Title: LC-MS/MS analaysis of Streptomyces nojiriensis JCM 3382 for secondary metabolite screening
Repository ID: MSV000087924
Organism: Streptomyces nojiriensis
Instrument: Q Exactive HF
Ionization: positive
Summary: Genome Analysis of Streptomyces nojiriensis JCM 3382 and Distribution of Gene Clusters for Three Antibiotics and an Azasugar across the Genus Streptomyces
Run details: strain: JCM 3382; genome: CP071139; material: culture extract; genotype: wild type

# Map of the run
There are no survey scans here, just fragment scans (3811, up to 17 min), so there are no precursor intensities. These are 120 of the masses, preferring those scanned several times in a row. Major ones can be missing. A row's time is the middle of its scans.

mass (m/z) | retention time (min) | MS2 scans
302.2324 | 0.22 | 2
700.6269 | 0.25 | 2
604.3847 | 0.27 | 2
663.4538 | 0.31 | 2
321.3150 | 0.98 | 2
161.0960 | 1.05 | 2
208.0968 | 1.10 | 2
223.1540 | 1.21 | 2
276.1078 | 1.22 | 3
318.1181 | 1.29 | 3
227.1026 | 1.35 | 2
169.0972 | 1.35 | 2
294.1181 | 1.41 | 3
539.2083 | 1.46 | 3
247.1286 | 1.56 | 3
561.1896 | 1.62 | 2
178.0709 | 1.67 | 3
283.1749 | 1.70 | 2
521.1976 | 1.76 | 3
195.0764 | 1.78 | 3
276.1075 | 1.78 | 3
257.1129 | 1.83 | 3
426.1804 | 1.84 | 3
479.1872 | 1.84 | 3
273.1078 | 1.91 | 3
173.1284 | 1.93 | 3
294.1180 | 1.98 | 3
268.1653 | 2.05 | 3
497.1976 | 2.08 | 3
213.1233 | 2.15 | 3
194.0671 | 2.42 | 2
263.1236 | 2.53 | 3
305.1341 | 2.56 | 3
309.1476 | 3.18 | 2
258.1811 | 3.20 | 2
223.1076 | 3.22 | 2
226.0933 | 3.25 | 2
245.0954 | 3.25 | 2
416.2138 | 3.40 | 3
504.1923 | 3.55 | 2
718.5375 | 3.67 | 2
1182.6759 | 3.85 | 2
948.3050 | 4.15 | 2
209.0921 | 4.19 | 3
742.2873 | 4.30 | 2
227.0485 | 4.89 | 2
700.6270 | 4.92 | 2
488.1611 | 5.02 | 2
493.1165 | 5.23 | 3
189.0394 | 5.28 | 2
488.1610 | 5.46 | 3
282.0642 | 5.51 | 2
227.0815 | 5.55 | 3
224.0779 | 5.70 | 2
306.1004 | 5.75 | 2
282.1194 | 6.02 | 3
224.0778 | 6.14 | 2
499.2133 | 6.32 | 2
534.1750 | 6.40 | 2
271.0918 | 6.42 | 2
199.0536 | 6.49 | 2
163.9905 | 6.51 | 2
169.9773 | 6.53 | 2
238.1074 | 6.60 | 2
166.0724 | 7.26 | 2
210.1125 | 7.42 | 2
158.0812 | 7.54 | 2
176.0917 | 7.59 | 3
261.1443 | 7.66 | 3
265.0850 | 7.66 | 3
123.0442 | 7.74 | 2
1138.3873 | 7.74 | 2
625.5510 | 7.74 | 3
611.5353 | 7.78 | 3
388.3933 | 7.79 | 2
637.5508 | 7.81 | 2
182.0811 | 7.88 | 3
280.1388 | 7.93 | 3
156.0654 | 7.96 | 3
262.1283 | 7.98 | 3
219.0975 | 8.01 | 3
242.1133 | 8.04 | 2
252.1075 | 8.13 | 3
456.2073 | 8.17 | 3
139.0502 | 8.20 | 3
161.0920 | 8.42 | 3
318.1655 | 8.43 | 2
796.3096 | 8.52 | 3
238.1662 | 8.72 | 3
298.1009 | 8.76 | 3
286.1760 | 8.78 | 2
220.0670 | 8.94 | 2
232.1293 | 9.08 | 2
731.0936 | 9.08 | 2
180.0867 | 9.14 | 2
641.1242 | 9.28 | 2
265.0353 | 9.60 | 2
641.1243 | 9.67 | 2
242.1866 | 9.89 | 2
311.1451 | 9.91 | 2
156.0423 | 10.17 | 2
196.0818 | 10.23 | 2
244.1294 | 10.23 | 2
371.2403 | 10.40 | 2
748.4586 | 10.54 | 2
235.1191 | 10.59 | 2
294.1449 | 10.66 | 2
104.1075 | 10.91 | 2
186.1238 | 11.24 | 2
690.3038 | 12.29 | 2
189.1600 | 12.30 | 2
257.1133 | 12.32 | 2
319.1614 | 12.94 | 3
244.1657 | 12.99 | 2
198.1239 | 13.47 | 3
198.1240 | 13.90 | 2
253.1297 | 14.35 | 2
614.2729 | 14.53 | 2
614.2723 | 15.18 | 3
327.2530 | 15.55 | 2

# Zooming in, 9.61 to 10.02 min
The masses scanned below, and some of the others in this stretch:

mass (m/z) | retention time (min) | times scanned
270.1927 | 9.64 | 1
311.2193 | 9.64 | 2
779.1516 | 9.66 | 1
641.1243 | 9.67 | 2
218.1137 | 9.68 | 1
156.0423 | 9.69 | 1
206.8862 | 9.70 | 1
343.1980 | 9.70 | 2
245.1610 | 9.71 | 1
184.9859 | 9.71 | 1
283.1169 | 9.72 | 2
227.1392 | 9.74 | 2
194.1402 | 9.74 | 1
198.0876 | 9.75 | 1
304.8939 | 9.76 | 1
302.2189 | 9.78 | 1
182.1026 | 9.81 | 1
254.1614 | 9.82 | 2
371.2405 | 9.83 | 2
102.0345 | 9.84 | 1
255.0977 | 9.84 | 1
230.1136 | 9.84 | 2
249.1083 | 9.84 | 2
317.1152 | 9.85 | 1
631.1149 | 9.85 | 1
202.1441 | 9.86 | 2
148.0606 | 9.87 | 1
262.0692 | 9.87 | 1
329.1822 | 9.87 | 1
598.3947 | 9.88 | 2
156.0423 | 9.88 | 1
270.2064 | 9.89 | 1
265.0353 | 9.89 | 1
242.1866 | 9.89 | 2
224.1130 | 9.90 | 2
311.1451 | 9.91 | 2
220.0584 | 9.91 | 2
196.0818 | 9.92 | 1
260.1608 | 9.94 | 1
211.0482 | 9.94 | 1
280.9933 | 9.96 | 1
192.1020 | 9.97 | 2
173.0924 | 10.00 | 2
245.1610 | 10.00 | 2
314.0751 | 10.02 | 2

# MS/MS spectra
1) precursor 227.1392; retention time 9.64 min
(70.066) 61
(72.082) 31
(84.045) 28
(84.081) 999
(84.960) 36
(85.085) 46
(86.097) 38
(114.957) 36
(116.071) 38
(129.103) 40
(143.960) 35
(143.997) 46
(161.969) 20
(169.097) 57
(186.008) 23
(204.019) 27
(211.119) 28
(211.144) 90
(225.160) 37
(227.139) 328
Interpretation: Likely formula C11H18N2O3 ([M+H]+, ion C11H19N2O3+). Likely class: Carboxylic acids and derivatives.
Annotated peaks:
  m/z 227.139 C11H19N2O3+ (precursor)
  m/z 169.097 C8H13N2O2+
  m/z 129.103 C6H13N2O+
  m/z 84.081 C5H10N+
  m/z 70.066 C4H8N+
Possible structures for C11H18N2O3 [M+H]+ (probability):
  1-(piperidine-2-carbonyl)pyrrolidine-2-carboxylic acid, O=C(O)C1CCCN1C(=O)C1CCCCN1 (0.18)
  CC1(C(=O)N2CCCC2C(=O)O)CCCN1 (0.03)
  not listed (0.79)

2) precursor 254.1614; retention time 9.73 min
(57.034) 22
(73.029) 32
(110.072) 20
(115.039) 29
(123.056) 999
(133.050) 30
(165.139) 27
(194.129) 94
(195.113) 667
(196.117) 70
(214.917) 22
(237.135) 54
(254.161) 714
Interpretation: Ion formula C11H20N5O2+; adduct and structure open.
Annotated peaks:
  m/z 237.135 C11H17N4O2+
  m/z 195.113 C10H15N2O2+
  m/z 194.129 C10H16N3O+
  m/z 123.056 C6H7N2O+

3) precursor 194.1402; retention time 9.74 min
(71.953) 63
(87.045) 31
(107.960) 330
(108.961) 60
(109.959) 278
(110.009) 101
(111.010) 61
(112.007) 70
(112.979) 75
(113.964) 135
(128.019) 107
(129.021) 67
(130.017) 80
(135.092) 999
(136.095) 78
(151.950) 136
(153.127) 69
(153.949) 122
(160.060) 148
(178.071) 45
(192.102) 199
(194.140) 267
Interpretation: Ion formula probably C9H16N5+. The call may need more than this one scan. Some main peaks are unassigned, so the spectrum may be mixed.

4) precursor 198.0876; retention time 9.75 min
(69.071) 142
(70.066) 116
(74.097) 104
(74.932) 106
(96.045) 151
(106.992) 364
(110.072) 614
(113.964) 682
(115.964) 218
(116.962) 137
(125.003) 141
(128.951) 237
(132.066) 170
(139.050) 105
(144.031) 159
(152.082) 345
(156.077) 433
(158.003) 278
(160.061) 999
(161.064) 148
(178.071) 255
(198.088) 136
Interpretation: Ion formula C8H12N3O3+; adduct and structure open. Some main peaks are unassigned, so the spectrum may be mixed.

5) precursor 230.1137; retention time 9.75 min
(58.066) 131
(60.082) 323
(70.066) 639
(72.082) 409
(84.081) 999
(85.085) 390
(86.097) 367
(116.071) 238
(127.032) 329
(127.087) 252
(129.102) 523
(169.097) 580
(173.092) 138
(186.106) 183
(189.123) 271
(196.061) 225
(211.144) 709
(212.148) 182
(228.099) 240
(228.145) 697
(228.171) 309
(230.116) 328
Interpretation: Ion formula probably C9H16N3O4+. This ion alone may not settle the call.
Annotated peaks:
  m/z 230.116 C9H16N3O4+ (precursor)
  m/z 173.092 C7H13N2O3+
  m/z 169.097 C8H13N2O2+
  m/z 129.102 C6H13N2O+
  m/z 127.087 C6H11N2O+
  m/z 116.071 C5H10NO2+
  m/z 86.097 C5H12N+
  m/z 84.081 C5H10N+
  m/z 72.082 C4H10N+
  m/z 70.066 C4H8N+
  m/z 60.082 C3H10N+
  m/z 58.066 C3H8N+

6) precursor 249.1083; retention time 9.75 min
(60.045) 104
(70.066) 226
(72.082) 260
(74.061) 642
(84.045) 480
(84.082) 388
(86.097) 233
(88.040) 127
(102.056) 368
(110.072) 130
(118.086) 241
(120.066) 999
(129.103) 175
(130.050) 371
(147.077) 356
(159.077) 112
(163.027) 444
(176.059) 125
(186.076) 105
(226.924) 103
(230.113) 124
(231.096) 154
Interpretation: Likely formula C9H16N2O6 ([M+H]+, ion C9H17N2O6+). Likely class: Carboxylic acids and derivatives.
Annotated peaks:
  m/z 186.076 C8H12NO4+
  m/z 176.059 C9H8N2O2+•
  m/z 163.027 C8H5NO3+•
  m/z 159.077 C6H11N2O3+
  m/z 147.077 C5H11N2O3+
  m/z 130.050 C5H8NO3+
  m/z 129.103 C6H13N2O+
  m/z 120.066 C4H10NO3+
  m/z 118.086 C5H12NO2+
  m/z 102.056 C4H8NO2+
  m/z 88.040 C3H6NO2+
  m/z 86.097 C5H12N+
  m/z 84.082 C5H10N+
  m/z 84.045 C4H6NO+
  m/z 74.061 C3H8NO+
  m/z 72.082 C4H10N+
  m/z 70.066 C4H8N+
  m/z 60.045 C2H6NO+
Possible structures for C9H16N2O6 [M+H]+ (probability):
  gamma-glutamylthreonine, CC(O)C(NC(=O)CCC(N)C(=O)O)C(=O)O (0.33)
  not listed (0.67)

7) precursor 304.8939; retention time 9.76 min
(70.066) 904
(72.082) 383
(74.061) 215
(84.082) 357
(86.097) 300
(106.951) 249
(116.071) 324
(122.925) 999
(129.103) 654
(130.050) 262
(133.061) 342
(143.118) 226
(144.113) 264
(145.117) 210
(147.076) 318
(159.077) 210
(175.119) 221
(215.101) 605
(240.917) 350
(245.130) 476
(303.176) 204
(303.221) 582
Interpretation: By mass alone: 86.097 C5H12N+, 84.082 C5H10N+. Possible markers: 86.097 (leucine or isoleucine immonium), 84.082 (lysine or pipecolate immonium).

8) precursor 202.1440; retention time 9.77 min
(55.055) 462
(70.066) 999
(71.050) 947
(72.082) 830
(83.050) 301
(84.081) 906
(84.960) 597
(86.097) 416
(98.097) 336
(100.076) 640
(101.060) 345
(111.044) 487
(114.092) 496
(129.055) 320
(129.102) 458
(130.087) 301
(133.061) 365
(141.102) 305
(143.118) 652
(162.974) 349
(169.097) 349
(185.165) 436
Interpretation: Likely formula C10H19NO3 ([M+H]+, ion C10H20NO3+).
Annotated peaks:
  m/z 130.087 C6H12NO2+
  m/z 129.055 C6H9O3+
  m/z 114.092 C6H12NO+
  m/z 111.044 C6H7O2+
  m/z 101.060 C5H9O2+
  m/z 100.076 C5H10NO+
  m/z 98.097 C6H12N+
  m/z 86.097 C5H12N+
  m/z 84.081 C5H10N+
  m/z 83.050 C5H7O+
  m/z 72.082 C4H10N+
  m/z 71.050 C4H7O+
  m/z 70.066 C4H8N+
  m/z 55.055 C4H7+

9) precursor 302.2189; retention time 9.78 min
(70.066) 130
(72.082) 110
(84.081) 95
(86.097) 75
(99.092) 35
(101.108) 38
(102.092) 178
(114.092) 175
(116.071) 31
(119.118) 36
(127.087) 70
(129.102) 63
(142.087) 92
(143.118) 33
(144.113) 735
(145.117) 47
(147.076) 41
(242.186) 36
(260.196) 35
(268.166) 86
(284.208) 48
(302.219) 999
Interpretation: Likely formula C13H27N5O3 ([M+H]+, ion C13H28N5O3+).
Annotated peaks:
  m/z 302.219 C13H28N5O3+ (precursor)
  m/z 284.208 C13H26N5O2+
  m/z 242.186 C12H24N3O2+
  m/z 147.076 C5H11N2O3+
  m/z 144.113 C6H14N3O+
  m/z 143.118 C7H15N2O+
  m/z 142.087 C7H12NO2+
  m/z 129.102 C6H13N2O+
  m/z 127.087 C6H11N2O+
  m/z 119.118 C5H15N2O+
  m/z 116.071 C5H10NO2+
  m/z 114.092 C6H12NO+
  m/z 102.092 C5H12NO+
  m/z 101.108 C5H13N2+
  m/z 99.092 C5H11N2+
  m/z 86.097 C5H12N+
  m/z 84.081 C5H10N+
  m/z 72.082 C4H10N+
  m/z 70.066 C4H8N+
Possible structures for C13H27N5O3 [M+H]+ (probability):
  CC(=O)NC(C(=O)NC(CO)CCCNC(=N)N)C(C)C (in silico) (0.15)
  not listed (0.85)

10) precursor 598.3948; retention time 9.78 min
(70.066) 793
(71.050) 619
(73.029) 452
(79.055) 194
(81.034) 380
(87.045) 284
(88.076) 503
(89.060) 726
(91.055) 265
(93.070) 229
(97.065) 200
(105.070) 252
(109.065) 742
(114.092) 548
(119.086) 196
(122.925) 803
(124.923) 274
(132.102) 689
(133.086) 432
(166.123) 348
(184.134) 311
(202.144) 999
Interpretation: By mass alone: 133.086 C6H13O3+, 132.102 C6H14NO2+, 119.086 C9H11+, 114.092 C6H12NO+, 109.065 C7H9O+, 105.070 C8H9+, 97.065 C6H9O+, 93.070 C7H9+, 91.055 C7H7+, 89.060 C4H9O2+, 88.076 C4H10NO+, 87.045 C4H7O2+, 81.034 C5H5O+, 79.055 C6H7+, 73.029 C3H5O2+. Possible markers: 133.086 (polyethylene glycol unit), 91.055 (benzyl or tropylium), 89.060 (polyethylene glycol unit).

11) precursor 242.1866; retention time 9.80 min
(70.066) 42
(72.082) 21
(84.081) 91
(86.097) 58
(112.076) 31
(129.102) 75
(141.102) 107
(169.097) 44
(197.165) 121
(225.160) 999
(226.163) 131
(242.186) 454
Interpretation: Likely formula C12H23N3O2 ([M+H]+, ion C12H24N3O2+).
Annotated peaks:
  m/z 242.186 C12H24N3O2+ (precursor)
  m/z 225.160 C12H21N2O2+
  m/z 197.165 C11H21N2O+
  m/z 169.097 C8H13N2O2+
  m/z 141.102 C7H13N2O+
  m/z 129.102 C6H13N2O+
  m/z 86.097 C5H12N+
  m/z 84.081 C5H10N+
  m/z 70.066 C4H8N+
Possible structures for C12H23N3O2 [M+H]+ (probability):
  3-(4-aminobutyl)-6-(2-methylpropyl)piperazine-2,5-dione, CC(C)CC1NC(=O)C(CCCCN)NC1=O (0.40)
  3-(4-aminobutyl)-6-[(2S)-butan-2-yl]piperazine-2,5-dione, CCC(C)C1NC(=O)C(CCCCN)NC1=O (in silico) (0.10)
  not listed (0.50)

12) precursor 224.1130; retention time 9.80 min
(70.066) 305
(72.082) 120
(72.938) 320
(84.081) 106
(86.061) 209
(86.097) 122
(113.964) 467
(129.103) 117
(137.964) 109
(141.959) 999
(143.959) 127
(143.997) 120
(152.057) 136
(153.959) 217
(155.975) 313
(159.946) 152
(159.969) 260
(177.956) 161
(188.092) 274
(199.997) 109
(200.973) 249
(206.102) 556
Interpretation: Neutral losses: H2O to 206.102, 2 H2O to 188.092. By mass alone: 129.103 C6H13N2O+, 86.097 C5H12N+, 86.061 C4H8NO+, 84.081 C5H10N+.

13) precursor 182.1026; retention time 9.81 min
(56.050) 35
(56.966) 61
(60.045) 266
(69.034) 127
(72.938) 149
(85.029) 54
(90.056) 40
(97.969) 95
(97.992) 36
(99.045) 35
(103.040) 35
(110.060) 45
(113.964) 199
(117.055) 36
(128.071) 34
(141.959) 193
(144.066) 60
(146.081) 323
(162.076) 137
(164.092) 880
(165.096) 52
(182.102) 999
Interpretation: Likely formula C6H15NO5 ([M+H]+, ion C6H16NO5+).
Annotated peaks:
  m/z 182.102 C6H16NO5+ (precursor)
  m/z 164.092 C6H14NO4+
  m/z 146.081 C6H12NO3+
  m/z 117.055 C5H9O3+
  m/z 110.060 C6H8NO+
  m/z 99.045 C5H7O2+
  m/z 90.056 C3H8NO2+
  m/z 85.029 C4H5O2+
  m/z 69.034 C4H5O+
  m/z 60.045 C2H6NO+
Possible structures for C6H15NO5 [M+H]+ (probability):
  Glucamine, NCC(O)C(O)C(O)C(O)CO (0.12)
  2-amino-2-deoxy-mannitol, NC(CO)C(O)C(O)C(O)CO (0.12)
  not listed (0.76)

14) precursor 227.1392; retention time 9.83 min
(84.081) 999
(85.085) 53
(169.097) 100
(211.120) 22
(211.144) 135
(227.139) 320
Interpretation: Likely formula C11H18N2O3 ([M+H]+, ion C11H19N2O3+). Likely class: Carboxylic acids and derivatives.
Annotated peaks:
  m/z 227.139 C11H19N2O3+ (precursor)
  m/z 169.097 C8H13N2O2+
  m/z 84.081 C5H10N+
Possible structures for C11H18N2O3 [M+H]+ (probability):
  1-(piperidine-2-carbonyl)pyrrolidine-2-carboxylic acid, O=C(O)C1CCCN1C(=O)C1CCCCN1 (0.19)
  CC1(C(=O)N2CCCC2C(=O)O)CCCN1 (0.03)
  not listed (0.78)

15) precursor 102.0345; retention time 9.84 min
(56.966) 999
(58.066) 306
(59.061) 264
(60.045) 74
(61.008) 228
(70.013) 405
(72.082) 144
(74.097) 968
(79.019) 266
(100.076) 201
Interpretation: Not annotated.

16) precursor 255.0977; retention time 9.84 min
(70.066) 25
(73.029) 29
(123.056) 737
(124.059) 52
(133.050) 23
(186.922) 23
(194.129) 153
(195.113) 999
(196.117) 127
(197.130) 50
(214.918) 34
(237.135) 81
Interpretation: [M]+ of C11H15N2O5, probably Nicotinamide riboside, NC(=O)c1ccc[n+](C2OC(CO)C(O)C2O)c1. Likely class: Organooxygen compounds.
Annotated peaks:
  m/z 123.056 C6H7N2O+
Possible structures for C11H15N2O5 [M]+ (probability):
  Nicotinamide riboside, NC(=O)c1ccc[n+](C2OC(CO)C(O)C2O)c1 (0.80)
  not listed (0.20)

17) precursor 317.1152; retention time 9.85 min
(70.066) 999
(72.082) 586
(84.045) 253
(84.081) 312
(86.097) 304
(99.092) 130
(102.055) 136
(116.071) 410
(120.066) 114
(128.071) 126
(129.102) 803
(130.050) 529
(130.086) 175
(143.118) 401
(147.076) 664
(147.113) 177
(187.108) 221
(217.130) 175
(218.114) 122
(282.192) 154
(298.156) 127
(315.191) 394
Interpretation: By mass alone: 147.113 C6H15N2O2+, 147.076 C5H11N2O3+, 143.118 C7H15N2O+, 130.086 C6H12NO2+, 130.050 C5H8NO3+, 129.102 C6H13N2O+, 128.071 C6H10NO2+, 120.066 C4H10NO3+, 116.071 C5H10NO2+, 102.055 C4H8NO2+, 99.092 C5H11N2+, 86.097 C5H12N+, 84.081 C5H10N+, 84.045 C4H6NO+. Possible markers: 86.097 (leucine or isoleucine immonium), 84.081 (lysine or pipecolate immonium), 84.045 (glutamate or glutamine fragment).

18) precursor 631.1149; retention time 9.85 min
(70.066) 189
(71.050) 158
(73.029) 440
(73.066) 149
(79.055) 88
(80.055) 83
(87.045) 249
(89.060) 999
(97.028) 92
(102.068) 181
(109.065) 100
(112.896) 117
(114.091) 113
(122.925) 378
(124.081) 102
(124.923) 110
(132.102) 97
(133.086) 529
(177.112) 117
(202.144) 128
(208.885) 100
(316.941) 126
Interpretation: By mass alone: 133.086 C6H13O3+, 132.102 C6H14NO2+, 114.091 C6H12NO+, 109.065 C7H9O+, 97.028 C5H5O2+, 89.060 C4H9O2+, 73.029 C3H5O2+. Possible markers: 133.086 (polyethylene glycol unit), 89.060 (polyethylene glycol unit).

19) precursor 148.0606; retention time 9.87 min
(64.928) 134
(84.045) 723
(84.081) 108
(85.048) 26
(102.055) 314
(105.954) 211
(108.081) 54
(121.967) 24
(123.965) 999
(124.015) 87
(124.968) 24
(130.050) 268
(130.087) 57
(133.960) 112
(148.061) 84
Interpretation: [M+H]+ of C5H9NO4: glutamic acid, NC(CCC(=O)O)C(=O)O. Some main peaks are unassigned, so the spectrum may be mixed.

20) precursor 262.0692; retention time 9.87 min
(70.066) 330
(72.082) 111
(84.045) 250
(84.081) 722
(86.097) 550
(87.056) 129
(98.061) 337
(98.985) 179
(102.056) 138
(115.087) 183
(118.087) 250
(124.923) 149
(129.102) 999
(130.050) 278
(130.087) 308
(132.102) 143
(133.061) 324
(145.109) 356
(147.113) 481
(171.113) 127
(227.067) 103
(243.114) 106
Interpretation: By mass alone: 145.109 C5H13N4O+, 130.050 C5H8NO3+, 129.102 C6H13N2O+, 118.087 C5H12NO2+, 115.087 C5H11N2O+, 102.056 C4H8NO2+, 98.061 C5H8NO+, 87.056 C3H7N2O+, 84.081 C5H10N+, 84.045 C4H6NO+. Possible markers: 84.081 (lysine or pipecolate immonium), 84.045 (glutamate or glutamine fragment).

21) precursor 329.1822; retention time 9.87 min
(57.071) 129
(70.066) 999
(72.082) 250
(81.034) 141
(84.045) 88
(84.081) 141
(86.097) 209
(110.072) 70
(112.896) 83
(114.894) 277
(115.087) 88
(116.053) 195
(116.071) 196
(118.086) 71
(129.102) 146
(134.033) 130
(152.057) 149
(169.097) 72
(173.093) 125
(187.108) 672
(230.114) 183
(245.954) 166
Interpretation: By mass alone: 173.093 C7H13N2O3+, 169.097 C8H13N2O2+, 129.102 C6H13N2O+, 118.086 C5H12NO2+, 116.071 C5H10NO2+, 115.087 C5H11N2O+, 110.072 C5H8N3+, 86.097 C5H12N+, 84.081 C5H10N+, 84.045 C4H6NO+, 81.034 C5H5O+. Possible markers: 86.097 (leucine or isoleucine immonium).

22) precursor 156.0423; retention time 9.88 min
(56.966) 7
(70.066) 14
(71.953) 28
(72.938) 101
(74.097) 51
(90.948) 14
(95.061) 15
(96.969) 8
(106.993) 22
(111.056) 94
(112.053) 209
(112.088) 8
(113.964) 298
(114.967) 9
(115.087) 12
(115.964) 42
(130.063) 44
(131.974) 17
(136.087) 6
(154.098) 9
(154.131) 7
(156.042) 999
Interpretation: Neutral losses: CO2 to 112.053.

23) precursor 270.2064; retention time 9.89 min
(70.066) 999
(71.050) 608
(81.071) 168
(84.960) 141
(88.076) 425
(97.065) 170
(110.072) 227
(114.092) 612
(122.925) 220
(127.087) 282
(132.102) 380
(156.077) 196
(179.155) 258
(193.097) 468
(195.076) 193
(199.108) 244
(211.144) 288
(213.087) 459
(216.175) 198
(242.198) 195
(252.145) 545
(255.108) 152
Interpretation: Ion formula probably C15H28NO3+. The call may need more than this one scan.

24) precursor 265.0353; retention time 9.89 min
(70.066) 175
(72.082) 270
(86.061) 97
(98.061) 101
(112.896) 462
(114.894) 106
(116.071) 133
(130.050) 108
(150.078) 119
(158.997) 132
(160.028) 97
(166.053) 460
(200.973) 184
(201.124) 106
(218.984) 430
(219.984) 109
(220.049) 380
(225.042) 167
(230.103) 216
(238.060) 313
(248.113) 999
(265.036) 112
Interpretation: By mass alone: 130.050 C5H8NO3+, 116.071 C5H10NO2+, 86.061 C4H8NO+.

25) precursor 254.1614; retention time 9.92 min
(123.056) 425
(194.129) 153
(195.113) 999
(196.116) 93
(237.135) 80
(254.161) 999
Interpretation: Ion formula C11H20N5O2+; adduct and structure open.
Annotated peaks:
  m/z 254.161 C11H20N5O2+ (precursor)
  m/z 237.135 C11H17N4O2+
  m/z 195.113 C10H15N2O2+
  m/z 194.129 C10H16N3O+
  m/z 123.056 C6H7N2O+

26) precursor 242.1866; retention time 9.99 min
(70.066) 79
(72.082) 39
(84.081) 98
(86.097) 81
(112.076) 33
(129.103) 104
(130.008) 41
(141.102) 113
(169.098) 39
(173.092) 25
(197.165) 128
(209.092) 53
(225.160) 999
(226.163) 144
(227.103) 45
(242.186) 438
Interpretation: Likely formula C12H23N3O2 ([M+H]+, ion C12H24N3O2+).
Annotated peaks:
  m/z 242.186 C12H24N3O2+ (precursor)
  m/z 225.160 C12H21N2O2+
  m/z 197.165 C11H21N2O+
  m/z 141.102 C7H13N2O+
  m/z 129.103 C6H13N2O+
  m/z 86.097 C5H12N+
  m/z 84.081 C5H10N+
  m/z 70.066 C4H8N+
Possible structures for C12H23N3O2 [M+H]+ (probability):
  3-(4-aminobutyl)-6-(2-methylpropyl)piperazine-2,5-dione, CC(C)CC1NC(=O)C(CCCCN)NC1=O (0.40)
  3-(4-aminobutyl)-6-[(2S)-butan-2-yl]piperazine-2,5-dione, CCC(C)C1NC(=O)C(CCCCN)NC1=O (in silico) (0.10)
  not listed (0.50)

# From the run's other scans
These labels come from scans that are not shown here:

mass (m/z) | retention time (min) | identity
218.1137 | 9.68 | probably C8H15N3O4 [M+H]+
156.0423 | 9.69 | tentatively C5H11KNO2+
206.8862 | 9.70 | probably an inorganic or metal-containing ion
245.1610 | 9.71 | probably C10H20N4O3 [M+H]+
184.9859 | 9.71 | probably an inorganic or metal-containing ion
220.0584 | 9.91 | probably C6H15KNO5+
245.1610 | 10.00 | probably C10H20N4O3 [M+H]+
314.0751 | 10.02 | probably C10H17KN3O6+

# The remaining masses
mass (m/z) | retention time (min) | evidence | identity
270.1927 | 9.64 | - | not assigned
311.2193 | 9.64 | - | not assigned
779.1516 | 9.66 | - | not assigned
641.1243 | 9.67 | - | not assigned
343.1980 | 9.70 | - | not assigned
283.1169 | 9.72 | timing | probably [M+K]+ of the molecule that gives 245.1610 (C10H20N4O3)
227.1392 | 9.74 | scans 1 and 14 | probably C11H18N2O3 [M+H]+
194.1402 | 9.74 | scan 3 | tentatively C9H16N5+ (the spectrum may be mixed)
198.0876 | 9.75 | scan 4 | probably C8H12N3O3+ (the spectrum may be mixed)
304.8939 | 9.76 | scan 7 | not assigned
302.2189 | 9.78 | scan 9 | probably C13H27N5O3 [M+H]+
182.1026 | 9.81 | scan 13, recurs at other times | probably C6H15NO5 [M+H]+ (perhaps background, or a peak's tail)
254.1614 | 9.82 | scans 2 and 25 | C11H20N5O2+
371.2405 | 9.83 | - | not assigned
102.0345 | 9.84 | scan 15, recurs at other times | not assigned (perhaps background, or a peak's tail)
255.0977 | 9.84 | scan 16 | likely Nicotinamide riboside, C11H15N2O5 [M]+
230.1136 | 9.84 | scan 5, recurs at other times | tentatively C9H16N3O4+ (perhaps background, or a peak's tail)
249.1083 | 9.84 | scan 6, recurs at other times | probably C9H16N2O6 [M+H]+ (perhaps background, or a peak's tail)
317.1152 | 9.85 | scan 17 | not assigned
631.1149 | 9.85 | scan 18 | not assigned
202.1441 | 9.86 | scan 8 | probably C10H19NO3 [M+H]+
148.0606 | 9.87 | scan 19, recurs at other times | likely glutamic acid, C5H9NO4 [M+H]+ (the spectrum may be mixed) (perhaps background, or a peak's tail)
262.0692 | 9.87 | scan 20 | not assigned
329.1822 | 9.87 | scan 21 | not assigned
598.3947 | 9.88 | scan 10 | not assigned
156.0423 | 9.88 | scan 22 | not assigned
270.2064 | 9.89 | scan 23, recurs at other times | tentatively C15H28NO3+ (perhaps background, or a peak's tail)
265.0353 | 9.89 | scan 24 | not assigned
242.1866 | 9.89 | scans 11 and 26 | probably C12H23N3O2 [M+H]+
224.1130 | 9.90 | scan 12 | not assigned
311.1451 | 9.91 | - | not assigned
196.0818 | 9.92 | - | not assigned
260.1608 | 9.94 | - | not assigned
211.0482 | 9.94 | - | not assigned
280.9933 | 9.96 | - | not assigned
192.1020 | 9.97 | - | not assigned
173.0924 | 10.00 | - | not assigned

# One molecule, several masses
- At 9.71 min, 2 masses probably come from one molecule, C10H20N4O3: 245.1610 [M+H]+ and 283.1169 [M+K]+.